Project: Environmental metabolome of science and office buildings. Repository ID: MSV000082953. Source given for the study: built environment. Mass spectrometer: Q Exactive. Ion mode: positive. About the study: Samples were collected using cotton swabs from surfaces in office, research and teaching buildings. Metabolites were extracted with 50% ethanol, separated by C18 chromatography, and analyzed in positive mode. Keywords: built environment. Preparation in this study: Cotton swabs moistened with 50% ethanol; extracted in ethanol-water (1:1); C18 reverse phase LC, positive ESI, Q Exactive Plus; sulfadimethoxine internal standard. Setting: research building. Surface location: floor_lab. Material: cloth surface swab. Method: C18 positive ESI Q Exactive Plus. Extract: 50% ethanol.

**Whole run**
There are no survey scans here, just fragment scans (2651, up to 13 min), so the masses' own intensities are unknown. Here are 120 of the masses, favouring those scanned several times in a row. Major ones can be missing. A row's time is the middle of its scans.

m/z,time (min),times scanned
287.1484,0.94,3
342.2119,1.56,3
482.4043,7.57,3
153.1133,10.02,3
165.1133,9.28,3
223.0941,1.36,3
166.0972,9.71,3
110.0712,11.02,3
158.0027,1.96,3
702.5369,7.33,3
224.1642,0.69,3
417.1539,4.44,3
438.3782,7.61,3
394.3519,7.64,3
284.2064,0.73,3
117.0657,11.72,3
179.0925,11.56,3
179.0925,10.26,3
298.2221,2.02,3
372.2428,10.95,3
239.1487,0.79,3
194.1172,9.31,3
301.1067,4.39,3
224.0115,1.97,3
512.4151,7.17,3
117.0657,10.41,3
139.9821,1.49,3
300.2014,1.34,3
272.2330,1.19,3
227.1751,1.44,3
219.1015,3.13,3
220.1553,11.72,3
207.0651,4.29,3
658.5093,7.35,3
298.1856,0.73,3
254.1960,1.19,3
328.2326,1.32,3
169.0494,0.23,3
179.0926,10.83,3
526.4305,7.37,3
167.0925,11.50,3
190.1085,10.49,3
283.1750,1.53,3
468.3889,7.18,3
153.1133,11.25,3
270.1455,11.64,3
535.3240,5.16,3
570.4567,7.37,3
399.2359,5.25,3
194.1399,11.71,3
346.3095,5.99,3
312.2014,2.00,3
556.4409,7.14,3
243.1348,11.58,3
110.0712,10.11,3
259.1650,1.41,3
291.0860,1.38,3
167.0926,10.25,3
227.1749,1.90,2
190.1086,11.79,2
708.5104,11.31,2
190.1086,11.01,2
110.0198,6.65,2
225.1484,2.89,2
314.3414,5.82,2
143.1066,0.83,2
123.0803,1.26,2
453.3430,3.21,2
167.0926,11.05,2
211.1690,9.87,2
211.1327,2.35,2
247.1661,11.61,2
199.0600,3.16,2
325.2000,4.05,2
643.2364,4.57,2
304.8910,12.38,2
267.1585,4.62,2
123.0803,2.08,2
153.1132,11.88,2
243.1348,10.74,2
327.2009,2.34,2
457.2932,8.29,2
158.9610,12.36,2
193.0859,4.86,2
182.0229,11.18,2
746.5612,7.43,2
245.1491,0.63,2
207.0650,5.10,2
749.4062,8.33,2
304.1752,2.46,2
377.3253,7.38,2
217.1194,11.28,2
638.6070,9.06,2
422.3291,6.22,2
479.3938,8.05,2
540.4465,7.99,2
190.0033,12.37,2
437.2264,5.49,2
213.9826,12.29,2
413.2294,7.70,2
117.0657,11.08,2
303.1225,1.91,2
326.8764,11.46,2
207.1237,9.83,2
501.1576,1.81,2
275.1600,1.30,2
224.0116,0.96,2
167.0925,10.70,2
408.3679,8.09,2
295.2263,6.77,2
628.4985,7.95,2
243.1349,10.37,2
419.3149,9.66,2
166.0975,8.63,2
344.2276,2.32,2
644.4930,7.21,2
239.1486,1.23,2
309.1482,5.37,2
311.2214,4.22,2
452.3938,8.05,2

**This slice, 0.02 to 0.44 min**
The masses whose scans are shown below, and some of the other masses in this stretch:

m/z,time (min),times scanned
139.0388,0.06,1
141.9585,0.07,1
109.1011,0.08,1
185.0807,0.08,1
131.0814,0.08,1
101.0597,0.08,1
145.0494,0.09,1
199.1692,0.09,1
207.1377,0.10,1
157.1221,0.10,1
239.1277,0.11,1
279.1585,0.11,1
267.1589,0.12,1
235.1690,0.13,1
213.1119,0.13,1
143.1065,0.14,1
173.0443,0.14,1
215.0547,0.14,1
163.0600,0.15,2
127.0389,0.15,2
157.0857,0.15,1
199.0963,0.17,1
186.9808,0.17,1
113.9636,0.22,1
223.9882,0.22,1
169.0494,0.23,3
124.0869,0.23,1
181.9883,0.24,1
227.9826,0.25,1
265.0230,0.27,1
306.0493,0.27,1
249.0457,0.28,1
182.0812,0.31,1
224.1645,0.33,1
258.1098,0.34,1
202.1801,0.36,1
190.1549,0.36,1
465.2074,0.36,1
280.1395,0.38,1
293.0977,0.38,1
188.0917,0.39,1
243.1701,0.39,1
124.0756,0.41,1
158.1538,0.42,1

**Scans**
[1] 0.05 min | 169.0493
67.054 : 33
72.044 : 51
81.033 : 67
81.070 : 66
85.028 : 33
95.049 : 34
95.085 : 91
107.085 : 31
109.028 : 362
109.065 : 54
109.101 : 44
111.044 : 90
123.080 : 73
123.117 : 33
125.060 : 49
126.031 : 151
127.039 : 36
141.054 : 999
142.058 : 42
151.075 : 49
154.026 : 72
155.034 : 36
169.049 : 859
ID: Ion C8H9O4+, likely [M+H]+ of C8H8O4; structure open. (p = 0.80).
Peak assignments:
  81.033 = C5H5O+ loss of C3H4O3
  81.070 = C6H9+ loss of C2O4
  109.028 = C6H5O2+ loss of C2H4O2
  111.044 = C6H7O2+ loss of C2H2O2
  125.060 = C7H9O2+ loss of CO2
  126.031 = C6H6O3+•
  141.054 = C7H9O3+ loss of CO
  169.049 = precursor

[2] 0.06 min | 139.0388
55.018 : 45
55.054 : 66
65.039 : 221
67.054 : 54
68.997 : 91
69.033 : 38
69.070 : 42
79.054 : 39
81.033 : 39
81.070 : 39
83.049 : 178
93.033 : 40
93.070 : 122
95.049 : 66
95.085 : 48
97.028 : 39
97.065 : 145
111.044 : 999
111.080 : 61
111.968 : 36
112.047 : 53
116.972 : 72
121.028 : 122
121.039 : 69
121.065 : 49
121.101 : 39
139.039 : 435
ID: Ion C7H7O3+, likely [M+H]+ of C7H6O3; structure open. (p = 0.94).
Peak assignments:
  55.018 = C3H3O+ loss of C4H4O2
  55.054 = C4H7+ loss of C3O3
  65.039 = C5H5+ loss of C2H2O3
  67.054 = C5H7+ loss of C2O3
  68.997 = C3HO2+ loss of C4H6O
  83.049 = C5H7O+ loss of C2O2
  93.033 = C6H5O+ loss of CH2O2
  95.049 = C6H7O+ loss of CO2
  111.044 = C6H7O2+ loss of CO
  121.028 = C7H5O2+ loss of H2O
  139.039 = precursor
Candidates for C7H6O3 [M+H]+, with the chance of each:
  COC1=CC(=O)C=CC1=O, p=13%
  4-methoxycyclohexa-3,5-diene-1,2-dione, COC1=CC(=O)C(=O)C=C1, p=9%
  3-methoxy-[1,2]benzoquinone, COC1=CC=CC(=O)C1=O, p=7%
  2-hydroxy-5-methylcyclohexa-2,5-diene-1,4-dione, CC1=CC(=O)C(O)=CC1=O, p=5%
  4-(hydroxymethyl)cyclohexa-3,5-diene-1,2-dione, O=C1C=CC(CO)=CC1=O, p=4%
  none of these, p=62%

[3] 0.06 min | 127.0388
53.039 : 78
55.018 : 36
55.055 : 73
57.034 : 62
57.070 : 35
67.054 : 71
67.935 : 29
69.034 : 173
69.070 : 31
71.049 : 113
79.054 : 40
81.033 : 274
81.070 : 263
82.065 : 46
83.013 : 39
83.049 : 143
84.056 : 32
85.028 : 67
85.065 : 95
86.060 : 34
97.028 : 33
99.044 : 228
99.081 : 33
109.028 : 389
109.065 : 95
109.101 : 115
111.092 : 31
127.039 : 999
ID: Composition C6H7O3+; not identified further. (p = 0.99).
Peak assignments:
  53.039 = C4H5+ loss of C2H2O3
  55.018 = C3H3O+ loss of C3H4O2
  55.055 = C4H7+ loss of C2O3
  57.034 = C3H5O+ loss of C3H2O2
  69.034 = C4H5O+ loss of C2H2O2
  71.049 = C4H7O+ loss of C2O2
  81.033 = C5H5O+ loss of CH2O2
  83.013 = C4H3O2+ loss of C2H4O
  83.049 = C5H7O+ loss of CO2
  85.028 = C4H5O2+ loss of C2H2O
  97.028 = C5H5O2+ loss of CH2O
  99.044 = C5H7O2+ loss of CO
  109.028 = C6H5O2+ loss of H2O
  127.039 = precursor

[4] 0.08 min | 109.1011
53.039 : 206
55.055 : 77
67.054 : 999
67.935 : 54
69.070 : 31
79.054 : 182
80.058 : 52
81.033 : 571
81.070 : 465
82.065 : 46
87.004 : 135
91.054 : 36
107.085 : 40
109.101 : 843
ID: Composition C8H13+; not identified further. (p = 1.00).
Peak assignments:
  53.039 = C4H5+ loss of C4H8
  55.055 = C4H7+ loss of C4H6
  67.054 = C5H7+ loss of C3H6
  79.054 = C6H7+ loss of C2H6
  81.070 = C6H9+ loss of C2H4
  109.101 = precursor

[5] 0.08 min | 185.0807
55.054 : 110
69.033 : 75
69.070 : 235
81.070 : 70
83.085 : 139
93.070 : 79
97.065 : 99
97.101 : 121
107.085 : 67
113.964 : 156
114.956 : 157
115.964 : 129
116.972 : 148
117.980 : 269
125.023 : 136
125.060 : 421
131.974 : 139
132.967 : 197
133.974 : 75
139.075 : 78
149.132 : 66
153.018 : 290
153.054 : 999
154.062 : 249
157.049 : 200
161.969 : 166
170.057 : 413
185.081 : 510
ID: Composition C9H13O4+; not identified further. (p = 1.00).
Peak assignments:
  55.054 = C4H7+
  69.033 = C4H5O+
  69.070 = C5H9+
  81.070 = C6H9+
  83.085 = C6H11+
  93.070 = C7H9+ loss of C2H4O4
  97.065 = C6H9O+ loss of C3H4O3
  97.101 = C7H13+ loss of C2O4
  107.085 = C8H11+ loss of CH2O4
  125.023 = C6H5O3+ loss of C3H8O
  125.060 = C7H9O2+ loss of C2H4O2
  139.075 = C8H11O2+ loss of CH2O2
  153.054 = C8H9O3+ loss of CH4O
  154.062 = C8H10O3+•
  157.049 = C7H9O4+ loss of C2H4
  170.057 = C8H10O4+•
  185.081 = precursor
Candidates for C9H12O4 [M+H]+, with the chance of each:
  2,4,5-trimethoxyphenol, COc1cc(OC)c(OC)cc1O, p=5%
  3,4,5-Trimethoxyphenol, COc1cc(O)cc(OC)c1OC, p=4%
  ubiquinol-0, COc1c(O)cc(C)c(O)c1OC, p=4%
  6-methoxy-3,5-dimethylbenzene-1,2,4-triol, COc1c(C)c(O)c(C)c(O)c1O, p=4%
  none of these, p=83%

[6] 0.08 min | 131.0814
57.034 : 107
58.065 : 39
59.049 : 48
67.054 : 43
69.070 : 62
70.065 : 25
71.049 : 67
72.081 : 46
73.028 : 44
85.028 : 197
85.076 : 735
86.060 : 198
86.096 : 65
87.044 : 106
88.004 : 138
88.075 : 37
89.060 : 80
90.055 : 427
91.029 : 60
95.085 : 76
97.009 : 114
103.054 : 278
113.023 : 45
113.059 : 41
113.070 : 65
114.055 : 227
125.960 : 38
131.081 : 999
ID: Composition C5H11N2O2+; not identified further. (p = 1.00).
Peak assignments:
  57.034 = C3H5O+ loss of C2H6N2O
  58.065 = C3H8N+ loss of C2H3NO2
  59.049 = C3H7O+ loss of C2H4N2O
  71.049 = C4H7O+ loss of CH4N2O
  72.081 = C4H10N+ loss of CHNO2
  73.028 = C3H5O2+ loss of C2H6N2
  85.028 = C4H5O2+ loss of CH6N2
  85.076 = C4H9N2+ loss of CH2O2
  86.060 = C4H8NO+ loss of CH3NO
  87.044 = C4H7O2+ loss of CH4N2
  88.075 = C4H10NO+ loss of HNCO
  89.060 = C4H9O2+ loss of CH2N2
  90.055 = C3H8NO2+ loss of C2H3N
  113.070 = C5H9N2O+ loss of H2O
  114.055 = C5H8NO2+ loss of NH3
  131.081 = precursor

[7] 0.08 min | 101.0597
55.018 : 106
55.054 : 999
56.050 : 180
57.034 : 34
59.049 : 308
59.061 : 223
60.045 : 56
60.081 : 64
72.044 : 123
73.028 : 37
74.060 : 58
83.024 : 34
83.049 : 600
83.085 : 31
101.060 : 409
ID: Ion C5H9O2+, likely [M+H]+ of C5H8O2; structure open. (p = 0.92).
Peak assignments:
  55.018 = C3H3O+ loss of C2H6O
  55.054 = C4H7+ loss of CH2O2
  59.049 = C3H7O+ loss of C2H2O
  83.049 = C5H7O+ loss of H2O
  101.060 = precursor
Candidates for C5H8O2 [M+H]+, with the chance of each:
  5-valerolactone, O=C1CCCCO1, p=24%
  pent-2-enoic acid, CCC=CC(=O)O, p=11%
  4-ethyloxetan-2-one, CCC1CC(=O)O1, p=3%
  Cyclobutanecarboxylic acid, O=C(O)C1CCC1, p=3%
  none of these, p=59%

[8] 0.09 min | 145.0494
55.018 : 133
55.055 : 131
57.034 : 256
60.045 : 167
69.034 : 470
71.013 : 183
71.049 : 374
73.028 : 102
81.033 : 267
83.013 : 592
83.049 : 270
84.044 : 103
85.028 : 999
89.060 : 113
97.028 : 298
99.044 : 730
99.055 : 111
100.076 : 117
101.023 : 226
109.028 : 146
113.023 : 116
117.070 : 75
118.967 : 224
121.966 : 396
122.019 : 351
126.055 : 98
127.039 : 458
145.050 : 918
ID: Composition C6H9O4+; not identified further. (p = 1.00).
Peak assignments:
  55.018 = C3H3O+ loss of C3H6O3
  55.055 = C4H7+ loss of C2H2O4
  57.034 = C3H5O+ loss of C3H4O3
  69.034 = C4H5O+ loss of C2H4O3
  71.013 = C3H3O2+ loss of C3H6O2
  71.049 = C4H7O+ loss of C2H2O3
  73.028 = C3H5O2+ loss of C3H4O2
  81.033 = C5H5O+ loss of CH2O2 + H2O
  83.013 = C4H3O2+ loss of C2H6O2
  83.049 = C5H7O+ loss of CH2O3
  85.028 = C4H5O2+ loss of C2H4O2
  89.060 = C4H9O2+ loss of C2O2
  97.028 = C5H5O2+ loss of CH4O2
  99.044 = C5H7O2+ loss of CH2O2
  101.023 = C4H5O3+ loss of C2H4O
  109.028 = C6H5O2+ loss of 2 H2O
  113.023 = C5H5O3+ loss of CH4O
  127.039 = C6H7O3+ loss of H2O
  145.050 = precursor

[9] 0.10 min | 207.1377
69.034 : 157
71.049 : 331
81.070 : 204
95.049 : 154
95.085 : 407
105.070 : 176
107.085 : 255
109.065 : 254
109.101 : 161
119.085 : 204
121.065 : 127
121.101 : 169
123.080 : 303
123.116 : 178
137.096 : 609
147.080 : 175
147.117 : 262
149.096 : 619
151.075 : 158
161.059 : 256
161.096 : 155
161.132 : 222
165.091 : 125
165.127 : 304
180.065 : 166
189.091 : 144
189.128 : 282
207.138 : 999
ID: Composition C13H19O2+; not identified further. (p = 0.99).
Peak assignments:
  69.034 = C4H5O+
  71.049 = C4H7O+
  81.070 = C6H9+
  95.049 = C6H7O+
  95.085 = C7H11+
  105.070 = C8H9+
  107.085 = C8H11+
  109.065 = C7H9O+ loss of C6H10O
  109.101 = C8H13+ loss of C5H6O2
  119.085 = C9H11+ loss of C4H8O2
  121.065 = C8H9O+ loss of C5H10O
  121.101 = C9H13+ loss of C4H6O2
  123.080 = C8H11O+ loss of C5H8O
  123.116 = C9H15+ loss of C4H4O2
  137.096 = C9H13O+ loss of C4H6O
  147.080 = C10H11O+ loss of C3H8O
  147.117 = C11H15+ loss of C2H4O2
  149.096 = C10H13O+ loss of C3H6O
  151.075 = C9H11O2+ loss of C4H8
  161.096 = C11H13O+ loss of C2H6O
  161.132 = C12H17+ loss of CH2O2
  165.091 = C10H13O2+ loss of C3H6
  165.127 = C11H17O+ loss of C2H2O
  189.128 = C13H17O+ loss of H2O
  207.138 = precursor

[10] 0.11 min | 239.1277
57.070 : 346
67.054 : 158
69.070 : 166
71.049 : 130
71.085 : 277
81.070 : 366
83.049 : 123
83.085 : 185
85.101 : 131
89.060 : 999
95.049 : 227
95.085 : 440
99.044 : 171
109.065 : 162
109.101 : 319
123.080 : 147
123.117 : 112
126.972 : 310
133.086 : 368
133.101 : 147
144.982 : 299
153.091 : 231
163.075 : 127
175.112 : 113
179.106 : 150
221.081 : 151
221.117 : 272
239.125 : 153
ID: Ion C13H19O4+, likely [M+H]+ of C13H18O4; structure open. (p = 0.92).
Peak assignments:
  57.070 = C4H9+
  67.054 = C5H7+
  69.070 = C5H9+
  71.049 = C4H7O+
  71.085 = C5H11+
  81.070 = C6H9+
  83.049 = C5H7O+
  83.085 = C6H11+
  85.101 = C6H13+
  89.060 = C4H9O2+
  95.049 = C6H7O+
  95.085 = C7H11+
  99.044 = C5H7O2+
  109.065 = C7H9O+
  109.101 = C8H13+
  123.080 = C8H11O+
  123.117 = C9H15+
  133.086 = C6H13O3+
  133.101 = C10H13+
  153.091 = C9H13O2+ loss of C4H6O2
  163.075 = C10H11O2+ loss of C3H8O2
  175.112 = C12H15O+ loss of CH2O2 + H2O
  179.106 = C11H15O2+ loss of C2H4O2
  221.117 = C13H17O3+ loss of H2O
  239.125 = precursor

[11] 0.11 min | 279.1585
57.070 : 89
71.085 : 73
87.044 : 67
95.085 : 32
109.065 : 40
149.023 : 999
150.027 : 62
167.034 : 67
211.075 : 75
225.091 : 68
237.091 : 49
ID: Ion C16H23O4+, likely [M+H]+ of C16H22O4; structure open. (p = 1.00). Likely class: Benzene and substituted derivatives.
Peak assignments:
  57.070 = C4H9+
  71.085 = C5H11+
  87.044 = C4H7O2+
  149.023 = C8H5O3+
  167.034 = C8H7O4+

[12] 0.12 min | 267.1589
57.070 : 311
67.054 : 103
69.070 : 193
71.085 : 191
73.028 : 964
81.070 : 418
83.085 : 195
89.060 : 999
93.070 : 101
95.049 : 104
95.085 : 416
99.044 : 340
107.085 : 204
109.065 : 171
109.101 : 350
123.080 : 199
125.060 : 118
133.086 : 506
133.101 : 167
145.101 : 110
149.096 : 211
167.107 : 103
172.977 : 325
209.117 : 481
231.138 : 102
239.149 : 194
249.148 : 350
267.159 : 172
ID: Composition C15H23O4+; not identified further. (p = 0.99).
Peak assignments:
  57.070 = C4H9+
  67.054 = C5H7+
  69.070 = C5H9+
  71.085 = C5H11+
  73.028 = C3H5O2+
  81.070 = C6H9+
  83.085 = C6H11+
  93.070 = C7H9+
  95.049 = C6H7O+
  95.085 = C7H11+
  99.044 = C5H7O2+
  107.085 = C8H11+
  109.065 = C7H9O+
  109.101 = C8H13+
  123.080 = C8H11O+
  125.060 = C7H9O2+
  133.101 = C10H13+
  145.101 = C11H13+
  149.096 = C10H13O+
  167.107 = C10H15O2+
  209.117 = C12H17O3+ loss of C3H6O
  231.138 = C15H19O2+ loss of 2 H2O
  249.148 = C15H21O3+ loss of H2O
  267.159 = precursor

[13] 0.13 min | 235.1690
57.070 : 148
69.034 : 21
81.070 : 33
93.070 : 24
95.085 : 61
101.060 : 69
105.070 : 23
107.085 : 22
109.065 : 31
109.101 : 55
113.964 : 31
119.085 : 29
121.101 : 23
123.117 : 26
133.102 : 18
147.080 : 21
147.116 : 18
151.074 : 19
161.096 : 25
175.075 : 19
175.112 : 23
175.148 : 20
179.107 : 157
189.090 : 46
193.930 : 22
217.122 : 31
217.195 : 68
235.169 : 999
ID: Ion C15H23O2+, likely [M+H]+ of C15H22O2; structure open. (p = 0.91).
Peak assignments:
  57.070 = C4H9+
  69.034 = C4H5O+
  81.070 = C6H9+
  93.070 = C7H9+
  95.085 = C7H11+
  101.060 = C5H9O2+
  105.070 = C8H9+
  107.085 = C8H11+
  109.065 = C7H9O+
  109.101 = C8H13+
  119.085 = C9H11+
  121.101 = C9H13+
  123.117 = C9H15+
  133.102 = C10H13+
  147.080 = C10H11O+ loss of C5H12O
  147.116 = C11H15+ loss of C4H8O2
  151.074 = C9H11O2+ loss of C6H12
  161.096 = C11H13O+ loss of C4H10O
  175.112 = C12H15O+ loss of C3H8O
  175.148 = C13H19+ loss of C2H4O2
  179.107 = C11H15O2+ loss of C4H8
  235.169 = precursor
Candidates for C15H22O2 [M+H]+, with the chance of each:
  3,5-Ditert-butyl-4-hydroxybenzaldehyde, CC(C)(C)c1cc(C=O)cc(C(C)(C)C)c1O, p=10%
  3,5-Di-tert-butylsalicylaldehyde, CC(C)(C)c1cc(C=O)c(O)c(C(C)(C)C)c1, p=10%
  3,5-Di-tert-butylbenzoic acid, CC(C)(C)c1cc(C(=O)O)cc(C(C)(C)C)c1, p=4%
  none of these, p=76%

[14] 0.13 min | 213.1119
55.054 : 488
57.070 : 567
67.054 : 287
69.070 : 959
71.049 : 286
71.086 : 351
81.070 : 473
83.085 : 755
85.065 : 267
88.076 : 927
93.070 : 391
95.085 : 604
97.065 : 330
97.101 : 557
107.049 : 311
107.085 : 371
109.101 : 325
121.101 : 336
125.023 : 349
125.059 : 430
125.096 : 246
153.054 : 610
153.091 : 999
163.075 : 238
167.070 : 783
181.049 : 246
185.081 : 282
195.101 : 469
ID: Ion C11H17O4+, likely [M+H]+ of C11H16O4; structure open. (p = 0.95).
Peak assignments:
  55.054 = C4H7+
  57.070 = C4H9+
  67.054 = C5H7+
  69.070 = C5H9+
  71.049 = C4H7O+
  71.086 = C5H11+
  81.070 = C6H9+
  83.085 = C6H11+
  85.065 = C5H9O+
  93.070 = C7H9+
  95.085 = C7H11+
  97.065 = C6H9O+
  97.101 = C7H13+
  107.049 = C7H7O+
  107.085 = C8H11+
  109.101 = C8H13+
  121.101 = C9H13+ loss of C2H4O4
  125.023 = C6H5O3+ loss of C5H12O
  125.059 = C7H9O2+ loss of C4H8O2
  125.096 = C8H13O+ loss of C3H4O3
  153.054 = C8H9O3+ loss of C3H8O
  153.091 = C9H13O2+ loss of C2H4O2
  163.075 = C10H11O2+
  167.070 = C9H11O3+ loss of C2H6O
  185.081 = C9H13O4+ loss of C2H4
  195.101 = C11H15O3+ loss of H2O

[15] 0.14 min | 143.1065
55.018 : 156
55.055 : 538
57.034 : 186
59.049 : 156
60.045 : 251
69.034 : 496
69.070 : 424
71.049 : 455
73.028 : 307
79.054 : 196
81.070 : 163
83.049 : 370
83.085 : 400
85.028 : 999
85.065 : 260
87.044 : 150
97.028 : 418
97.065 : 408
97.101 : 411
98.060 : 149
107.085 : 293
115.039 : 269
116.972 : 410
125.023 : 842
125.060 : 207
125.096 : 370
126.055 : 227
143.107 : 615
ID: Ion C8H15O2+, likely [M+H]+ of C8H14O2; structure open. (p = 0.76).
Peak assignments:
  55.018 = C3H3O+ loss of C5H12O
  55.055 = C4H7+ loss of C4H8O2
  57.034 = C3H5O+ loss of C5H10O
  59.049 = C3H7O+ loss of C5H8O
  69.034 = C4H5O+ loss of C4H10O
  69.070 = C5H9+ loss of C3H6O2
  71.049 = C4H7O+ loss of C4H8O
  73.028 = C3H5O2+ loss of C5H10
  79.054 = C6H7+
  81.070 = C6H9+ loss of C2H6O2
  83.049 = C5H7O+ loss of C3H8O
  83.085 = C6H11+ loss of C2H4O2
  85.028 = C4H5O2+ loss of C4H10
  85.065 = C5H9O+ loss of C3H6O
  87.044 = C4H7O2+ loss of C4H8
  97.065 = C6H9O+ loss of C2H6O
  97.101 = C7H13+ loss of CH2O2
  107.085 = C8H11+ loss of 2 H2O
  125.096 = C8H13O+ loss of H2O
  143.107 = precursor

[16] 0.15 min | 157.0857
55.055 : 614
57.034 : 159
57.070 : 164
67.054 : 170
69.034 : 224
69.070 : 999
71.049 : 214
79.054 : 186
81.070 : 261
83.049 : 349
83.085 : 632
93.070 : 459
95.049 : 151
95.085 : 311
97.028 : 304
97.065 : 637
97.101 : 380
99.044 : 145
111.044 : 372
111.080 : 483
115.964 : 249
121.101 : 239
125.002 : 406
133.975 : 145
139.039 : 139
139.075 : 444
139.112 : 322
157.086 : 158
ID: Composition C8H13O3+; not identified further. (p = 1.00).
Peak assignments:
  55.055 = C4H7+
  57.034 = C3H5O+
  57.070 = C4H9+
  67.054 = C5H7+ loss of C3H6O3
  69.034 = C4H5O+ loss of C4H8O2
  69.070 = C5H9+ loss of C3H4O3
  71.049 = C4H7O+ loss of C4H6O2
  79.054 = C6H7+ loss of C2H6O3
  81.070 = C6H9+ loss of C2H4O3
  83.049 = C5H7O+ loss of C3H6O2
  83.085 = C6H11+ loss of C2H2O3
  93.070 = C7H9+ loss of CH2O2 + H2O
  95.049 = C6H7O+ loss of C2H6O2
  95.085 = C7H11+ loss of CH2O3
  97.028 = C5H5O2+ loss of C3H8O
  97.065 = C6H9O+ loss of C2H4O2
  99.044 = C5H7O2+ loss of C3H6O
  111.044 = C6H7O2+ loss of C2H6O
  111.080 = C7H11O+ loss of CH2O2
  139.075 = C8H11O2+ loss of H2O
  157.086 = precursor

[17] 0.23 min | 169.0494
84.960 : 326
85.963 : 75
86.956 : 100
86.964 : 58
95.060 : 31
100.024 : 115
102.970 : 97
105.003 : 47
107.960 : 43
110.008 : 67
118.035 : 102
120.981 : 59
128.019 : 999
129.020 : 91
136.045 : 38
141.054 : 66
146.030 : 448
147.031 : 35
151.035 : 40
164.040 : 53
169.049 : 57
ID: Composition C8H9O4+; not identified further. A better scan would help confirm this. Much of the strong signal is not assigned to this ion.

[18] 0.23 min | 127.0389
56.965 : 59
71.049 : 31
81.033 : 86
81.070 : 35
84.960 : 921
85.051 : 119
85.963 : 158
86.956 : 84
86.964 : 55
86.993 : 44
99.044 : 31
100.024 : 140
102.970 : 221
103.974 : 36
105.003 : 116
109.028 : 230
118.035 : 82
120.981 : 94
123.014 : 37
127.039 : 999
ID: Composition C6H7O3+; not identified further. A better scan would help confirm this.

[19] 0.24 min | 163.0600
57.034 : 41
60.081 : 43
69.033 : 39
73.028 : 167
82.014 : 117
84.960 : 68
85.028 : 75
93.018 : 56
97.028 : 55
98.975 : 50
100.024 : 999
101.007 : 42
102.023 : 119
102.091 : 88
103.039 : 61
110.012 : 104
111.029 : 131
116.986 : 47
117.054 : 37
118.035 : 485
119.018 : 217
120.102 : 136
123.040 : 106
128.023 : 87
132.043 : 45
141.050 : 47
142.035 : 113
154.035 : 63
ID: Ion formula probably C6H11O5+. Much of the strong signal is not assigned to this ion.

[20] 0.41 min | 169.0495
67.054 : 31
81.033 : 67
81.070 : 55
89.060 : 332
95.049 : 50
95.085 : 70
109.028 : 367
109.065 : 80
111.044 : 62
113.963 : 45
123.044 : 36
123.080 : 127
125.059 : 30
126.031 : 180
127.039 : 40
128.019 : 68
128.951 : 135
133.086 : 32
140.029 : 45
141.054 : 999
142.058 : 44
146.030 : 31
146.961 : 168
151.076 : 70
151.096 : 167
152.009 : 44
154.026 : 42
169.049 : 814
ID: Ion C8H9O4+, likely [M+H]+ of C8H8O4; structure open. (p = 0.84).
Peak assignments:
  81.033 = C5H5O+ loss of C3H4O3
  81.070 = C6H9+ loss of C2O4
  95.049 = C6H7O+ loss of C2H2O3
  109.028 = C6H5O2+ loss of C2H4O2
  111.044 = C6H7O2+ loss of C2H2O2
  126.031 = C6H6O3+•
  127.039 = C6H7O3+ loss of C2H2O
  141.054 = C7H9O3+ loss of CO
  169.049 = precursor
Candidates for C8H8O4 [M+H]+, with the chance of each:
  (2-hydroxy-4-methoxyphenyl) formate, COc1ccc(OC=O)c(O)c1, p=5%
  2,6-Dimethoxyquinone, COC1=CC(=O)C=C(OC)C1=O, p=3%
  (4-methoxy-6-oxocyclohexa-1,3-dien-1-yl) formate, COC1=CC=C(OC=O)C(=O)C1, p=3%
  none of these, p=89%

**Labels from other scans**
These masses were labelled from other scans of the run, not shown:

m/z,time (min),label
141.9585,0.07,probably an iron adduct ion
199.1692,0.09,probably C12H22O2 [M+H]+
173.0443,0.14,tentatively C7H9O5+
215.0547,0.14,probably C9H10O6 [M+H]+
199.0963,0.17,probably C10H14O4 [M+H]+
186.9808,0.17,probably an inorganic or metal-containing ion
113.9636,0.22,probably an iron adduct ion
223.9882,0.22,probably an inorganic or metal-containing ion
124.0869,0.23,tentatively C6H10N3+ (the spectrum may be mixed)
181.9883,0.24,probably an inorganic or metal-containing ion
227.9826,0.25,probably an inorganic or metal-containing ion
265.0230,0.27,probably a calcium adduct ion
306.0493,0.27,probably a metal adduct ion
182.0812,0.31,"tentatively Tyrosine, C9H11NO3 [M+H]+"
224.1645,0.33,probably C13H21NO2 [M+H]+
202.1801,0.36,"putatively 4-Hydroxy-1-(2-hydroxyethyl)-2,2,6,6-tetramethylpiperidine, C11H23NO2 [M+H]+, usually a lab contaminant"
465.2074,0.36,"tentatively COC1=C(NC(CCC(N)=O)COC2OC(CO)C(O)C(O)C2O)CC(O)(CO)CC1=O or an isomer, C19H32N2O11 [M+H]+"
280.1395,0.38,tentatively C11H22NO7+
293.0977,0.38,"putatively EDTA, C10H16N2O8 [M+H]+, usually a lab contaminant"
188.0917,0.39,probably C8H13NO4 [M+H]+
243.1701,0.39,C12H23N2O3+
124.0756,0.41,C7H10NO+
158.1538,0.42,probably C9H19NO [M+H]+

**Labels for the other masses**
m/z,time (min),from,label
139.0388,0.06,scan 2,probably C7H6O3 [M+H]+
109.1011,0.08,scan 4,C8H13+
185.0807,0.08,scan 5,C9H13O4+
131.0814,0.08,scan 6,C5H11N2O2+
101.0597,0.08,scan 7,probably C5H8O2 [M+H]+
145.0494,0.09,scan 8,C6H9O4+
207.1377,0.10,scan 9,C13H19O2+
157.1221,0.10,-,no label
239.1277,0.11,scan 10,probably C13H18O4 [M+H]+
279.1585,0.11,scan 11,probably C16H22O4 [M+H]+
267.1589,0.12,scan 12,C15H23O4+
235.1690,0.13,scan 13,probably C15H22O2 [M+H]+
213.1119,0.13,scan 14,probably C11H16O4 [M+H]+
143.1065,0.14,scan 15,probably C8H14O2 [M+H]+
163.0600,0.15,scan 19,tentatively C6H11O5+ (the spectrum may be mixed)
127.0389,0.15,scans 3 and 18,C6H7O3+
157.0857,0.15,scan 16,C8H13O3+
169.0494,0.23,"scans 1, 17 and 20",probably C8H8O4 [M+H]+
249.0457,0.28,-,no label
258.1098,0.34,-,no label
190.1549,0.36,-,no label